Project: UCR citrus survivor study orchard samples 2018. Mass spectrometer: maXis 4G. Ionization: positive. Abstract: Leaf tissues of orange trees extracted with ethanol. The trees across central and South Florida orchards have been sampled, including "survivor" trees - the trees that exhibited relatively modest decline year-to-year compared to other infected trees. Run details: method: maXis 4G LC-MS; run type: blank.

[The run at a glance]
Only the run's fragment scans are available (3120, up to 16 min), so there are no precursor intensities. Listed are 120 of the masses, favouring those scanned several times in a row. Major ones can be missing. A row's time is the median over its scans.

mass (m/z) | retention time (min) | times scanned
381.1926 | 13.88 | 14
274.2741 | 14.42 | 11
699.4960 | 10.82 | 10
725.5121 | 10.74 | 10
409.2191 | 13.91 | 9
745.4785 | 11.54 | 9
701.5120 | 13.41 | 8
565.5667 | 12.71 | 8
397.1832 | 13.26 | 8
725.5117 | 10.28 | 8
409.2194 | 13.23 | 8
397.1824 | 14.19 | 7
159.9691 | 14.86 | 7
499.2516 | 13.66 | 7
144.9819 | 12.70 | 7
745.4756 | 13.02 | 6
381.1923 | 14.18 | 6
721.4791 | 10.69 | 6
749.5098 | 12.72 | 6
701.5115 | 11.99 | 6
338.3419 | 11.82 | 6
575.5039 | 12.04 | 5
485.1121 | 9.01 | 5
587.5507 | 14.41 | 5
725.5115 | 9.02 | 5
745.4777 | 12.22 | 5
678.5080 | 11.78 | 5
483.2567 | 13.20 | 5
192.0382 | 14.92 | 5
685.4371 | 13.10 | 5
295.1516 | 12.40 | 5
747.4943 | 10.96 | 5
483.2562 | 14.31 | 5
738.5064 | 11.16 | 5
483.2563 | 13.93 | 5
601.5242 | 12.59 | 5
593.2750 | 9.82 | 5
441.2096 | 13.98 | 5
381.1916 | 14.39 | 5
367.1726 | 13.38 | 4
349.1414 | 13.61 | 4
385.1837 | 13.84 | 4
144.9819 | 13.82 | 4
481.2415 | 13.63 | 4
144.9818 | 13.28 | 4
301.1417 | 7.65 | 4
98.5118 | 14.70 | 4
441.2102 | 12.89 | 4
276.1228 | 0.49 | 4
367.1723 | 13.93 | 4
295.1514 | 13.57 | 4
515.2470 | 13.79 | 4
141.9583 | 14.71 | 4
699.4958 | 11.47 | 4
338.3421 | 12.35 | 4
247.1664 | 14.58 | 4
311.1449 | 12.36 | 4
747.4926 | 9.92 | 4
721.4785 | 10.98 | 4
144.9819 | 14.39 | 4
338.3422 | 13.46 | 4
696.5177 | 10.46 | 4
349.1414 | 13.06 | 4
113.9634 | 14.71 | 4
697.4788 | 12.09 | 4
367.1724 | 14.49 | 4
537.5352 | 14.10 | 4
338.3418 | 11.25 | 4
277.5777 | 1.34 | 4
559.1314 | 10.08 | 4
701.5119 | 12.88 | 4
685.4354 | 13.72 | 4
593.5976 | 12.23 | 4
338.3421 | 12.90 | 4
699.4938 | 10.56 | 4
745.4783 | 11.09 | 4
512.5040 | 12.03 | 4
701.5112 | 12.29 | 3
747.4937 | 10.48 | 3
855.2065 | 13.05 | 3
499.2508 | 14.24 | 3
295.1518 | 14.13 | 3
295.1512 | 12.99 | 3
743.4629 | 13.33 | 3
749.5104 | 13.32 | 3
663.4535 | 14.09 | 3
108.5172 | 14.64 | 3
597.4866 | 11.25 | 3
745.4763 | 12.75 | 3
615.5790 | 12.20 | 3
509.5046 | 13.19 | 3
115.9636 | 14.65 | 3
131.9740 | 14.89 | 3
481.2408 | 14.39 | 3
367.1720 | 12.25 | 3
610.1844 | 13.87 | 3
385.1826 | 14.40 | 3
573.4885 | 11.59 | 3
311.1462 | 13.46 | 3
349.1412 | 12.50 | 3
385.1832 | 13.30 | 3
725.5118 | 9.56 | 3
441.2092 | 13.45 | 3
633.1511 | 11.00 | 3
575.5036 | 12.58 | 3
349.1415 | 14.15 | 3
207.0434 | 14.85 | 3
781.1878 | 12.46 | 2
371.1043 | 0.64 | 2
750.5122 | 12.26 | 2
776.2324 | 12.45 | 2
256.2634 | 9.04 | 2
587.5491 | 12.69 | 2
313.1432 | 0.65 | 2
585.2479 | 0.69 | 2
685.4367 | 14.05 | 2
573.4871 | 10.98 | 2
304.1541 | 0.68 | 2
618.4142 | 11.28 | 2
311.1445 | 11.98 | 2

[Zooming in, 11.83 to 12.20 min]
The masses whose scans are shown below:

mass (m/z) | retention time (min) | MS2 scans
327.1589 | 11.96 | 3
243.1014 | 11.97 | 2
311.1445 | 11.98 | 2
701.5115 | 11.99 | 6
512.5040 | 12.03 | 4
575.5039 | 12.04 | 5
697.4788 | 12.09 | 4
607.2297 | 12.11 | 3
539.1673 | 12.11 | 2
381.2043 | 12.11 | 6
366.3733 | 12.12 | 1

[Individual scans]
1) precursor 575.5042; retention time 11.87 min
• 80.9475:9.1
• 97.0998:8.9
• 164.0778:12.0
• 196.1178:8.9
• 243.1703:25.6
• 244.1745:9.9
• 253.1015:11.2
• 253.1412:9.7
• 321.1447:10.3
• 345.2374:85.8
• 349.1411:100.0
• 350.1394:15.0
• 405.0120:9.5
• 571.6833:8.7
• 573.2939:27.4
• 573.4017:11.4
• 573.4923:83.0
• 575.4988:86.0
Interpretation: Formula: undetermined. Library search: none.

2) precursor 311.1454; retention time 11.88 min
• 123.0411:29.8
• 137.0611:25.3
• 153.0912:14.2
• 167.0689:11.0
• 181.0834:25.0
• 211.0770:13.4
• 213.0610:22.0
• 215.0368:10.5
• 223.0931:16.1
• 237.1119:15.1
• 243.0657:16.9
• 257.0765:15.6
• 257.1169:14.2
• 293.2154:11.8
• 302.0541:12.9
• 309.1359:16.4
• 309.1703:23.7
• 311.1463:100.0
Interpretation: Best ion formula, uncertain: C14H24NaO6+. This spectrum alone may not be enough to confirm it.

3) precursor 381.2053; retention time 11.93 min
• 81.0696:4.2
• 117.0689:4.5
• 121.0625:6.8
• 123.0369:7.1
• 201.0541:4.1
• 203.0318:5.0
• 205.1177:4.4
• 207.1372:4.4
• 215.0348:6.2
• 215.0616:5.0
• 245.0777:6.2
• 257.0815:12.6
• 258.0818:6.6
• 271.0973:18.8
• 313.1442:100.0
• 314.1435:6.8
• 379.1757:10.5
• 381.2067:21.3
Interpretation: Best ion formula, uncertain: C22H30NaO4+. This scan alone may not settle the call.

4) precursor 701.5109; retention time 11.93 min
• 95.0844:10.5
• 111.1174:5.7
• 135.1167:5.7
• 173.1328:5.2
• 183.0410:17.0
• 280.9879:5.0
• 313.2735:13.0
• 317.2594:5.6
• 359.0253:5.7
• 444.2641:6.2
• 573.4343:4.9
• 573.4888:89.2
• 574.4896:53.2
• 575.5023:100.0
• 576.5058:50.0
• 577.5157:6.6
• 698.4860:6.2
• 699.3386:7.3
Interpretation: [M+H]+ of C39H73O8P; probably 1-palmitoyl-2-linoleoyl-glycero-3-phosphoethanol, CCCCCC=CCC=CCCCCCCCC(=O)OC(COC(=O)CCCCCCCCCCCCCCC)COP(=O)(O)OCC or a near isomer. Likely class: Glycerophospholipids.
Candidates for C39H73O8P [M+H]+, with the chance of each:
  1-palmitoyl-2-linoleoyl-glycero-3-phosphoethanol, CCCCCC=CCC=CCCCCCCCC(=O)OC(COC(=O)CCCCCCCCCCCCCCC)COP(=O)(O)OCC, p=0.31
  CCCCCC=CCC=CCCCCCCCC(=O)OCC(COP(=O)(O)OCC)OC(=O)CCCCCCCCCCCCCCC, p=0.06
  CCCCCC=CCCCCCCCC(=O)OCC(COP(=O)(O)OCC)OC(=O)CCCCCCCC=CCCCCCCCCC, p=0.05
  CCCC=CCCCCCCCC(=O)OCC(COP(=O)(O)OCC)OC(=O)CCCCCCCCCC=CCCCCCCCCC, p=0.04
  CCCCC=CCCCCCCCC(=O)OCC(COP(=O)(O)OCC)OC(=O)CCCCCCCCCC=CCCCCCCCC, p=0.04
  something else, p=0.50
Peak formulas, by exact mass:
  111.1174 C8H15+
  135.1167 C10H15+
  173.1328 C13H17+
  183.0410 C5H12O5P+
  313.2735 C19H37O3+
  573.4888 C37H65O4+
  575.5023 C37H67O4+
  577.5157 C37H69O4+

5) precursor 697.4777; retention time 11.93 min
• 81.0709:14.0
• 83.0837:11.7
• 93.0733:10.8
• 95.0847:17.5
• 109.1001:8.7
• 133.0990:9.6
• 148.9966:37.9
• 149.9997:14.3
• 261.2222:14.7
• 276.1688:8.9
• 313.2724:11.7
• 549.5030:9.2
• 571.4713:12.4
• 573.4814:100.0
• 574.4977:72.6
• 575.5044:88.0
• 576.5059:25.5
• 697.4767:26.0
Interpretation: Best ion formula, uncertain: C39H70O8P+. This scan alone may not settle the call.
Candidates for C39H69O8P [M+H]+, with the chance of each:
  CCC=CCC=CCC=CCCCCCCCC(=O)OC(COC(=O)CCCCCCCC=CCCCCCC)COP(=O)(O)OCC, p=0.11
  CCC=CCC=CCC=CCCCCCCCCCC(=O)OC(COC(=O)CCCCCCCC=CCCCC)COP(=O)(O)OCC, p=0.09
  CCCC=CCC=CCCCCCCCC(=O)OCC(COP(=O)(O)OCC)OC(=O)CCCCCCCC=CCC=CCCCCC, p=0.09
  CCC=CCC=CCC=CCCCCCC(=O)OC(COC(=O)CCCCCCCC=CCCCCCCCC)COP(=O)(O)OCC, p=0.05
  CCC=CCC=CCC=CCC=CCCCCC(=O)OC(COC(=O)CCCCCCCCCCCCCCC)COP(=O)(O)OCC, p=0.04
  something else, p=0.62
Peak formulas, by exact mass:
  95.0847 C7H11+
  261.2222 C18H29O+
  313.2724 C19H37O3+
  571.4713 C37H63O4+
  574.4977 C37H66O4+•
  575.5044 C37H67O4+
  697.4767 precursor

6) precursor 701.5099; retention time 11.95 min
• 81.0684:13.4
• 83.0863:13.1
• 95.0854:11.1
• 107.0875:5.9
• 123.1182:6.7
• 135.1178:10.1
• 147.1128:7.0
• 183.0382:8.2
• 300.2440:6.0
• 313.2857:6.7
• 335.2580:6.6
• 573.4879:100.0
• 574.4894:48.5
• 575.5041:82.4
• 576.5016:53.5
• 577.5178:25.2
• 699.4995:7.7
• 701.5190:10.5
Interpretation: [M+H]+ of C39H73O8P; probably 1-palmitoyl-2-linoleoyl-glycero-3-phosphoethanol, CCCCCC=CCC=CCCCCCCCC(=O)OC(COC(=O)CCCCCCCCCCCCCCC)COP(=O)(O)OCC or a near isomer. Likely class: Glycerophospholipids.
Candidates for C39H73O8P [M+H]+, with the chance of each:
  1-palmitoyl-2-linoleoyl-glycero-3-phosphoethanol, CCCCCC=CCC=CCCCCCCCC(=O)OC(COC(=O)CCCCCCCCCCCCCCC)COP(=O)(O)OCC, p=0.16
  CCCCCC=CCCCCCCCC(=O)OCC(COP(=O)(O)OCC)OC(=O)CCCCCCCC=CCCCCCCCCC, p=0.04
  CCCC=CCCCCCCCC(=O)OCC(COP(=O)(O)OCC)OC(=O)CCCCCCCCCC=CCCCCCCCCC, p=0.04
  CCCCCCCC=CCCCCCCCC(=O)OCC(COP(=O)(O)OCC)OC(=O)CCCCCCCC=CCCCCCCC, p=0.04
  something else, p=0.72
Peak formulas, by exact mass:
  83.0863 C6H11+
  95.0854 C7H11+
  335.2580 C21H35O3+
  573.4879 C37H65O4+
  575.5041 C37H67O4+
  577.5178 C37H69O4+
  701.5190 precursor

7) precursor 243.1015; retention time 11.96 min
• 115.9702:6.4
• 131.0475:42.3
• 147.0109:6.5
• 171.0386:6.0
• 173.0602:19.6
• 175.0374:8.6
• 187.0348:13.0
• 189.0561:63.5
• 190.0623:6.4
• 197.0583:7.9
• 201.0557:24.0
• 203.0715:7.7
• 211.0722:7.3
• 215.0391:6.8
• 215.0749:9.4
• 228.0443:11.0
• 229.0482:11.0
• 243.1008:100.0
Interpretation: Composition C15H15O3+; not identified further. This scan alone may not settle the call.

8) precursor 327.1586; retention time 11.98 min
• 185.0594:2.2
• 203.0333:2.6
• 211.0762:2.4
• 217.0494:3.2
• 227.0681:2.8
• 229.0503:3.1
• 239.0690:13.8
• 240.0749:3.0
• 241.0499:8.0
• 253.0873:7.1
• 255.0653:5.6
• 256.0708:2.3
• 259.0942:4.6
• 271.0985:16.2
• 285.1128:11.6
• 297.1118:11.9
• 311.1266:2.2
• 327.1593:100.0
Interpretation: C20H23O4+; most likely C20H22O4 as [M+H]+. No structure assigned.
Candidates for C20H22O4 [M+H]+, with the chance of each:
  Dentatin, C=CC(C)(C)c1c2c(c(OC)c3ccc(=O)oc13)C=CC(C)(C)O2, p=0.29
  C=CC(C)(C)c1c(OC)c2c(c3ccc(=O)oc13)OC(C)(C)C=C2, p=0.17
  something else, p=0.54
Peak formulas, by exact mass:
  185.0594 C12H9O2+
  203.0333 C11H7O4+
  211.0762 C14H11O2+
  217.0494 C12H9O4+
  229.0503 C13H9O4+
  239.0690 C15H11O3+
  241.0499 C14H9O4+
  255.0653 C15H11O4+
  285.1128 C17H17O4+
  297.1118 C18H17O4+
  311.1266 C19H19O4+
  327.1593 precursor

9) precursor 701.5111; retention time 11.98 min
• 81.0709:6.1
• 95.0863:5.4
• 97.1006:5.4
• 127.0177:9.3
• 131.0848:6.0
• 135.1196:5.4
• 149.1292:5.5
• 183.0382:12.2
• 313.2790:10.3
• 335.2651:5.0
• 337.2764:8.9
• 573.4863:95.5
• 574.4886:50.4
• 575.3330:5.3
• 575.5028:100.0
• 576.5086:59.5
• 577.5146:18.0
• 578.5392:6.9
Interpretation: Tentatively 1-palmitoyl-2-linoleoyl-glycero-3-phosphoethanol, CCCCCC=CCC=CCCCCCCCC(=O)OC(COC(=O)CCCCCCCCCCCCCCC)COP(=O)(O)OCC or a related isomer (C39H73O8P, [M+H]+). Likely class: Glycerophospholipids.
Peak formulas, by exact mass:
  95.0863 C7H11+
  97.1006 C7H13+
  131.0848 C10H11+
  573.4863 C37H65O4+
  575.5028 C37H67O4+
  576.5086 C37H68O4+•

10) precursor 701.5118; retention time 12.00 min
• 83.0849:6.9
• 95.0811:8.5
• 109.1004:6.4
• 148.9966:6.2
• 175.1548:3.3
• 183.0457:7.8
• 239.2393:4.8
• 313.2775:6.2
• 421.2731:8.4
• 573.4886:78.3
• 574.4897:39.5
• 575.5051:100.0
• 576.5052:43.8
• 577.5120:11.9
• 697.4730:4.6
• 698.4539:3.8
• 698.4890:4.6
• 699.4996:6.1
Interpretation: Tentatively 1-palmitoyl-2-linoleoyl-glycero-3-phosphoethanol, CCCCCC=CCC=CCCCCCCCC(=O)OC(COC(=O)CCCCCCCCCCCCCCC)COP(=O)(O)OCC or a related isomer (C39H73O8P, [M+H]+). Likely class: Glycerophospholipids.
Peak formulas, by exact mass:
  83.0849 C6H11+
  109.1004 C8H13+
  421.2731 C21H42O6P+
  573.4886 C37H65O4+
  575.5051 C37H67O4+

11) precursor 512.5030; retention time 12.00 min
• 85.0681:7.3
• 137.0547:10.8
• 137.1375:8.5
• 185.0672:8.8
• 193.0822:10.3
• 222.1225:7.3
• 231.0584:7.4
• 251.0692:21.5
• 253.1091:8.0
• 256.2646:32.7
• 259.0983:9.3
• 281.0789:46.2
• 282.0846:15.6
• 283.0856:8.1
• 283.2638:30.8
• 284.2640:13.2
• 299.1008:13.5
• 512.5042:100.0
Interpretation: Best ion formula, uncertain: C32H66NO3+.

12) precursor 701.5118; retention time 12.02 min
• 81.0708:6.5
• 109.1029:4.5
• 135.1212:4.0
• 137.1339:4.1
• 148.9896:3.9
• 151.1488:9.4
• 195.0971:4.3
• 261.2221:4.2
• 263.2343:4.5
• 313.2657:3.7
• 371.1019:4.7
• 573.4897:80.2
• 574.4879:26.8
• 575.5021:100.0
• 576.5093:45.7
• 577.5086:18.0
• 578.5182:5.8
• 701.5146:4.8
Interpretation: Tentatively 1-palmitoyl-2-linoleoyl-glycero-3-phosphoethanol, CCCCCC=CCC=CCCCCCCCC(=O)OC(COC(=O)CCCCCCCCCCCCCCC)COP(=O)(O)OCC or a related isomer (C39H73O8P, [M+H]+). Likely class: Glycerophospholipids.
Peak formulas, by exact mass:
  81.0708 C6H9+
  151.1488 C11H19+
  261.2221 C18H29O+
  573.4897 C37H65O4+
  575.5021 C37H67O4+
  576.5093 C37H68O4+•
  701.5146 precursor

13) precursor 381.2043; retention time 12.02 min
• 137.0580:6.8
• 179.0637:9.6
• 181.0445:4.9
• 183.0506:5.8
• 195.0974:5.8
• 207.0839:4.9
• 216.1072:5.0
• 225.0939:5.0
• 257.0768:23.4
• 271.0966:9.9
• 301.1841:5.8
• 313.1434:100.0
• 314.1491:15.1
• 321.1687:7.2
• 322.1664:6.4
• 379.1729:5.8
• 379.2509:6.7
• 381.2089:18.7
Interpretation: Best ion formula, uncertain: C22H30NaO4+.

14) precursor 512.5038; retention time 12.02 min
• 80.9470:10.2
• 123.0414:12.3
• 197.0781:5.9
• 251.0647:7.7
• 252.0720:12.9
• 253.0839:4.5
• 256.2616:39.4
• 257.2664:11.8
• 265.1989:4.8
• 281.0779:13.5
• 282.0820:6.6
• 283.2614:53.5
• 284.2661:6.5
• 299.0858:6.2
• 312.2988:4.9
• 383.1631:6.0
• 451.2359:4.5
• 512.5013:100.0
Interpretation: Best ion formula, uncertain: C32H66NO3+.

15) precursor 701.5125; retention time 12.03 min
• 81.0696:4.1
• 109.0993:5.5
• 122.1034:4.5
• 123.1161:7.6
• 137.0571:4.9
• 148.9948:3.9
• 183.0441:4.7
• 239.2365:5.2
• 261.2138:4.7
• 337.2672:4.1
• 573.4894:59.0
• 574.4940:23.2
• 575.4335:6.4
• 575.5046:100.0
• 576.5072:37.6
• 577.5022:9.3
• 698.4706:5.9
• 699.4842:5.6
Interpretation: Tentatively 1-palmitoyl-2-linoleoyl-glycero-3-phosphoethanol, CCCCCC=CCC=CCCCCCCCC(=O)OC(COC(=O)CCCCCCCCCCCCCCC)COP(=O)(O)OCC or a related isomer (C39H73O8P, [M+H]+). Likely class: Glycerophospholipids.
Peak formulas, by exact mass:
  81.0696 C6H9+
  123.1161 C9H15+
  183.0441 C12H7O2+
  239.2365 C16H31O+
  573.4894 C37H65O4+
  575.5046 C37H67O4+

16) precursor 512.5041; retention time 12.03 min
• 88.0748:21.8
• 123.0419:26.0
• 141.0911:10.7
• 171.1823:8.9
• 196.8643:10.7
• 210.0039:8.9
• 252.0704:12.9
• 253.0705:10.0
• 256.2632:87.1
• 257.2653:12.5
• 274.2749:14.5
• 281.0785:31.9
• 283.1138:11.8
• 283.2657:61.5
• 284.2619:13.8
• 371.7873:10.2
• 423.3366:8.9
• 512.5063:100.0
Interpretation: Composition C32H66NO3+; not identified further.

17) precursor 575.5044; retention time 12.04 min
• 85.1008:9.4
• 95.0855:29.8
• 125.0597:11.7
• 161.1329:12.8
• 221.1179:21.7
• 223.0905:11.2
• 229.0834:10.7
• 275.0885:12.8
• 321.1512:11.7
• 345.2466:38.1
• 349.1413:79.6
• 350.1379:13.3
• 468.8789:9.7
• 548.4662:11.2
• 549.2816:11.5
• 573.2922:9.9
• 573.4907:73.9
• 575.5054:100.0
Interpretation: By mass alone: 161.1329 C12H17+, 125.0597 C7H9O2+, 95.0855 C7H11+, 85.1008 C6H13+. Formula: undetermined. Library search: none.

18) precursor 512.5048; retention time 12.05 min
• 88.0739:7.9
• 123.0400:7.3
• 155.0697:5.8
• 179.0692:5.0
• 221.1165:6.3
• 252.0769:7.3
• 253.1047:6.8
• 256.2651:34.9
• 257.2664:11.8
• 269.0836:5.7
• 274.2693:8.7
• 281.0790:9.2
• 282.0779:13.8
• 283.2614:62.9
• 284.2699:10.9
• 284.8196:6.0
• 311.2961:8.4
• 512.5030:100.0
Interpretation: Best ion formula, uncertain: C32H66NO3+.

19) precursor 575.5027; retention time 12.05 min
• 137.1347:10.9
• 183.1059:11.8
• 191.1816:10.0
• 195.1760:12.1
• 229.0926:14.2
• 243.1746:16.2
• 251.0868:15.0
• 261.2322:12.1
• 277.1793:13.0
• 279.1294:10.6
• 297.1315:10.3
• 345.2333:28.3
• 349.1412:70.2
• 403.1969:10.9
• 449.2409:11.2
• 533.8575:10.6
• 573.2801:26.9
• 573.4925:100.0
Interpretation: Formula: undetermined. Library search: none.

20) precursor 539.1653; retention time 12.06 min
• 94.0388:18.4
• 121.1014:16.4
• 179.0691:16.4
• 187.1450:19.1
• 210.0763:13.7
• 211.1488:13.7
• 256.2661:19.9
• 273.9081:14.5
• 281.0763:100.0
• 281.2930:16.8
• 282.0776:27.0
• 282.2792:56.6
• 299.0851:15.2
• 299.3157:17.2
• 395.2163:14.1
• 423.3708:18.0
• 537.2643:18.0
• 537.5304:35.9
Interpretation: Best ion formula, uncertain: C30H28NaO8+. This scan alone may not settle the call. Much of the strong signal is not assigned to this ion.

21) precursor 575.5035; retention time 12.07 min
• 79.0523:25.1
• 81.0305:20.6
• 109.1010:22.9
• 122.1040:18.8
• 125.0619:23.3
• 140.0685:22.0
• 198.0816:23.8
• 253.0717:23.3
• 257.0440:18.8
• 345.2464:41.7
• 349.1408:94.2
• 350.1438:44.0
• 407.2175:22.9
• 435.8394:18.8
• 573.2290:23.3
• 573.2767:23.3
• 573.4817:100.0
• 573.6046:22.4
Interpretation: By mass alone: 109.1010 C8H13+. Formula: undetermined. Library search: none.

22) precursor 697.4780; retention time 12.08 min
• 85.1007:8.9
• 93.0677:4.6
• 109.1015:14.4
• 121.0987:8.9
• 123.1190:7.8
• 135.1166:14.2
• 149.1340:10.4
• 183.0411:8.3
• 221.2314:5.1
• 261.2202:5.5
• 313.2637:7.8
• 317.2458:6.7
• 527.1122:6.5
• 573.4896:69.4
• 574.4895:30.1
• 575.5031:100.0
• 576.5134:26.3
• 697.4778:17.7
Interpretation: C39H70O8P+; most likely C39H69O8P as [M+H]+. No structure assigned. This scan alone may not settle the call.
Candidates for C39H69O8P [M+H]+, with the chance of each:
  CCC=CCC=CCC=CCCCCCCCC(=O)OC(COC(=O)CCCCCCCC=CCCCCCC)COP(=O)(O)OCC, p=0.11
  CCC=CCC=CCC=CCCCCCCCCCC(=O)OC(COC(=O)CCCCCCCC=CCCCC)COP(=O)(O)OCC, p=0.09
  CCCC=CCC=CCCCCCCCC(=O)OCC(COP(=O)(O)OCC)OC(=O)CCCCCCCC=CCC=CCCCCC, p=0.09
  CCC=CCC=CCC=CCCCCCC(=O)OC(COC(=O)CCCCCCCC=CCCCCCCCC)COP(=O)(O)OCC, p=0.05
  CCC=CCC=CCC=CCC=CCCCCC(=O)OC(COC(=O)CCCCCCCCCCCCCCC)COP(=O)(O)OCC, p=0.04
  something else, p=0.62
Peak formulas, by exact mass:
  85.1007 C6H13+
  109.1015 C8H13+
  135.1166 C10H15+
  183.0411 C5H12O5P+
  261.2202 C18H29O+
  317.2458 C21H33O2+
  573.4896 C37H65O4+
  575.5031 C37H67O4+
  576.5134 C37H68O4+•
  697.4778 precursor

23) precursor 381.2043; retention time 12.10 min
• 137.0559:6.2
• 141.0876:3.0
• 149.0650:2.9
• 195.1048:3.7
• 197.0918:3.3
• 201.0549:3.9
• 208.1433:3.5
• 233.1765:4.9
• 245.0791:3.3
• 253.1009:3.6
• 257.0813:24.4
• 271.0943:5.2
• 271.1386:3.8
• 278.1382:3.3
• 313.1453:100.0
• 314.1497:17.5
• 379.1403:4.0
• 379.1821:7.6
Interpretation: Best ion formula, uncertain: C22H30NaO4+.

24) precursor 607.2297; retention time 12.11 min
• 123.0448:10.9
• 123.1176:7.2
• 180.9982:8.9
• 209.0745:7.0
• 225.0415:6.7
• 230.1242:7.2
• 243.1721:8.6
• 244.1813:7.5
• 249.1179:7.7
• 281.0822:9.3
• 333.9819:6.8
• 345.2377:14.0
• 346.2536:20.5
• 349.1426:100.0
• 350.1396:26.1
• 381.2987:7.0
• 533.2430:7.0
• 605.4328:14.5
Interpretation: By mass alone: 123.1176 C9H15+, 123.0448 C7H7O2+. Formula: undetermined. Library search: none.

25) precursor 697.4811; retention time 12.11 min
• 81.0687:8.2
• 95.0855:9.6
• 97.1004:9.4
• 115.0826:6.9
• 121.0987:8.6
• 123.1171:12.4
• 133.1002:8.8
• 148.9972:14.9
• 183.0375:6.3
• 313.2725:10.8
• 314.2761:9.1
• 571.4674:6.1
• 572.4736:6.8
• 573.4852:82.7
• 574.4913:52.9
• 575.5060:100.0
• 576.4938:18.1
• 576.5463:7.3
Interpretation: A weak lead: PA 36:4, C39H69O8P, [M+H]+.
Peak formulas, by exact mass:
  95.0855 C7H11+
  97.1004 C7H13+
  123.1171 C9H15+
  133.1002 C10H13+
  313.2725 C19H37O3+
  573.4852 C37H65O4+
  575.5060 C37H67O4+

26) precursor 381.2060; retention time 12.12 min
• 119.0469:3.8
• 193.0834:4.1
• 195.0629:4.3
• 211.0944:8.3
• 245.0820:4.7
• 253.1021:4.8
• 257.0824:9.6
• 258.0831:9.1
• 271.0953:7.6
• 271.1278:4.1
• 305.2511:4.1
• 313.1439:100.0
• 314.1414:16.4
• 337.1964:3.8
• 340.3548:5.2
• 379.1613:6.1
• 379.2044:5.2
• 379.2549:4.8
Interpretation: Best ion formula, uncertain: C24H29O4+.
Candidates for C24H28O4 [M+H]+, with the chance of each:
  Ponfolin, C=CC(C)(C)Oc1c2c(c(C(C)(C)C=C)c3oc(=O)ccc13)OC(C)(C)C=C2, p=0.20
  Kinocoumarin, C=CC(C)(C)C1=Cc2c(c(C(C)(C)C=C)c3oc(=O)ccc3c2O)OC1(C)C, p=0.04
  something else, p=0.76
Peak formulas, by exact mass:
  245.0820 C14H13O4+
  271.0953 C16H15O4+
  313.1439 C19H21O4+

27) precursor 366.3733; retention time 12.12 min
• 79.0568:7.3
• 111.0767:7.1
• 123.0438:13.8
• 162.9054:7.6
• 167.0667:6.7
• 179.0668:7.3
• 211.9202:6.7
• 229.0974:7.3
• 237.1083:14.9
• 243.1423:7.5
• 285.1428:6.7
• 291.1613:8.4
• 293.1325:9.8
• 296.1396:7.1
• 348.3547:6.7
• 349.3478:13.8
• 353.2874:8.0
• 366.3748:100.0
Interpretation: Best ion formula, uncertain: C24H48NO+.

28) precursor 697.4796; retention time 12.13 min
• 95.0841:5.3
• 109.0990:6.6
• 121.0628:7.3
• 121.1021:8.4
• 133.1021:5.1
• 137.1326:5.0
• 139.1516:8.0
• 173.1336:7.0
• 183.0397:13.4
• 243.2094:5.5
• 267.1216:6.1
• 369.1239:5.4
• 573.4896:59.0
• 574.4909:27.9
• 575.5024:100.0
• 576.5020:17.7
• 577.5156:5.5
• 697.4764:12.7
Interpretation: C39H70O8P+; most likely C39H69O8P as [M+H]+. No structure assigned. This scan alone may not settle the call.
Candidates for C39H69O8P [M+H]+, with the chance of each:
  CCC=CCC=CCC=CCCCCCCCC(=O)OC(COC(=O)CCCCCCCC=CCCCCCC)COP(=O)(O)OCC, p=0.12
  CCC=CCC=CCC=CCCCCCCCCCC(=O)OC(COC(=O)CCCCCCCC=CCCCC)COP(=O)(O)OCC, p=0.10
  CCCC=CCC=CCCCCCCCC(=O)OCC(COP(=O)(O)OCC)OC(=O)CCCCCCCC=CCC=CCCCCC, p=0.10
  CCC=CCC=CCC=CCCCCCC(=O)OC(COC(=O)CCCCCCCC=CCCCCCCCC)COP(=O)(O)OCC, p=0.05
  CCC=CCC=CCC=CCC=CCCCCC(=O)OC(COC(=O)CCCCCCCCCCCCCCC)COP(=O)(O)OCC, p=0.05
  something else, p=0.58
Peak formulas, by exact mass:
  121.1021 C9H13+
  137.1326 C10H17+
  243.2094 C18H27+
  267.1216 C14H19O5+
  573.4896 C37H65O4+
  575.5024 C37H67O4+
  577.5156 C37H69O4+
  697.4764 precursor

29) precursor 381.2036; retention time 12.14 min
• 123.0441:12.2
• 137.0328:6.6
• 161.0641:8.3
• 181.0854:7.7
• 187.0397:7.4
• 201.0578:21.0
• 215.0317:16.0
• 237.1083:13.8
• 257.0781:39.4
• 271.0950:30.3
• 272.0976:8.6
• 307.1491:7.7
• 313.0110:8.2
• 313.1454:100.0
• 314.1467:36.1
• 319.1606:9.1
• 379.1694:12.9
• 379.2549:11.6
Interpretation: Best ion formula, uncertain: C22H30NaO4+.

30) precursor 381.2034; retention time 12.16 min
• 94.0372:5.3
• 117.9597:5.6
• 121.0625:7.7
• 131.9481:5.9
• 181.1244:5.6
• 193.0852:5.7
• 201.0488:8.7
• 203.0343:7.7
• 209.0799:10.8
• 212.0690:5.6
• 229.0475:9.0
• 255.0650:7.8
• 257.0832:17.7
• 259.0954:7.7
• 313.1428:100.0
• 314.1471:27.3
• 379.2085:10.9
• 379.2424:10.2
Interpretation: Best ion formula, uncertain: C22H30NaO4+.

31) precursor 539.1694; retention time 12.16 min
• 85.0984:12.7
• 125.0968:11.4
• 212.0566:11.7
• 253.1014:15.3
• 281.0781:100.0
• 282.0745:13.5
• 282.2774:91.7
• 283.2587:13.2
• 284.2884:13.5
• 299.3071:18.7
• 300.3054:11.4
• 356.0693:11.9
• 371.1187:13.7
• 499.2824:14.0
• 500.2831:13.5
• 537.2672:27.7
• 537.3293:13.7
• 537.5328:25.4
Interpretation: Best ion formula, uncertain: C30H28NaO8+. This scan alone may not settle the call. Much of the strong signal is not assigned to this ion.

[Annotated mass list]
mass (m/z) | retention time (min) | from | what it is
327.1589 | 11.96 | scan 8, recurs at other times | probably C20H22O4 [M+H]+ (perhaps background, or a peak's tail)
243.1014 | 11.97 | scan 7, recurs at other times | probably C15H15O3+ (perhaps background, or a peak's tail)
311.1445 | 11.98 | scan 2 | tentatively C14H24NaO6+
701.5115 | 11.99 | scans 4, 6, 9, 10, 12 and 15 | likely 1-palmitoyl-2-linoleoyl-glycero-3-phosphoethanol or an isomer, C39H73O8P [M+H]+
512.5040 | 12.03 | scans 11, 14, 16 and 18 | tentatively C32H66NO3+
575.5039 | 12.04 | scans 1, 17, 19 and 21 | unlabelled
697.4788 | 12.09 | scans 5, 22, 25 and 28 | tentatively PA 36:4, C39H69O8P [M+H]+
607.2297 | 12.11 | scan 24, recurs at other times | unlabelled (perhaps background, or a peak's tail)
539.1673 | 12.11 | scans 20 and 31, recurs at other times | tentatively C30H28NaO8+ (the spectrum may be mixed) (perhaps background, or a peak's tail)
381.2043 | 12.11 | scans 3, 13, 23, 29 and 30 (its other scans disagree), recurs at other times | tentatively C22H30NaO4+ (perhaps background, or a peak's tail)
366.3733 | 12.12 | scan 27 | tentatively C24H48NO+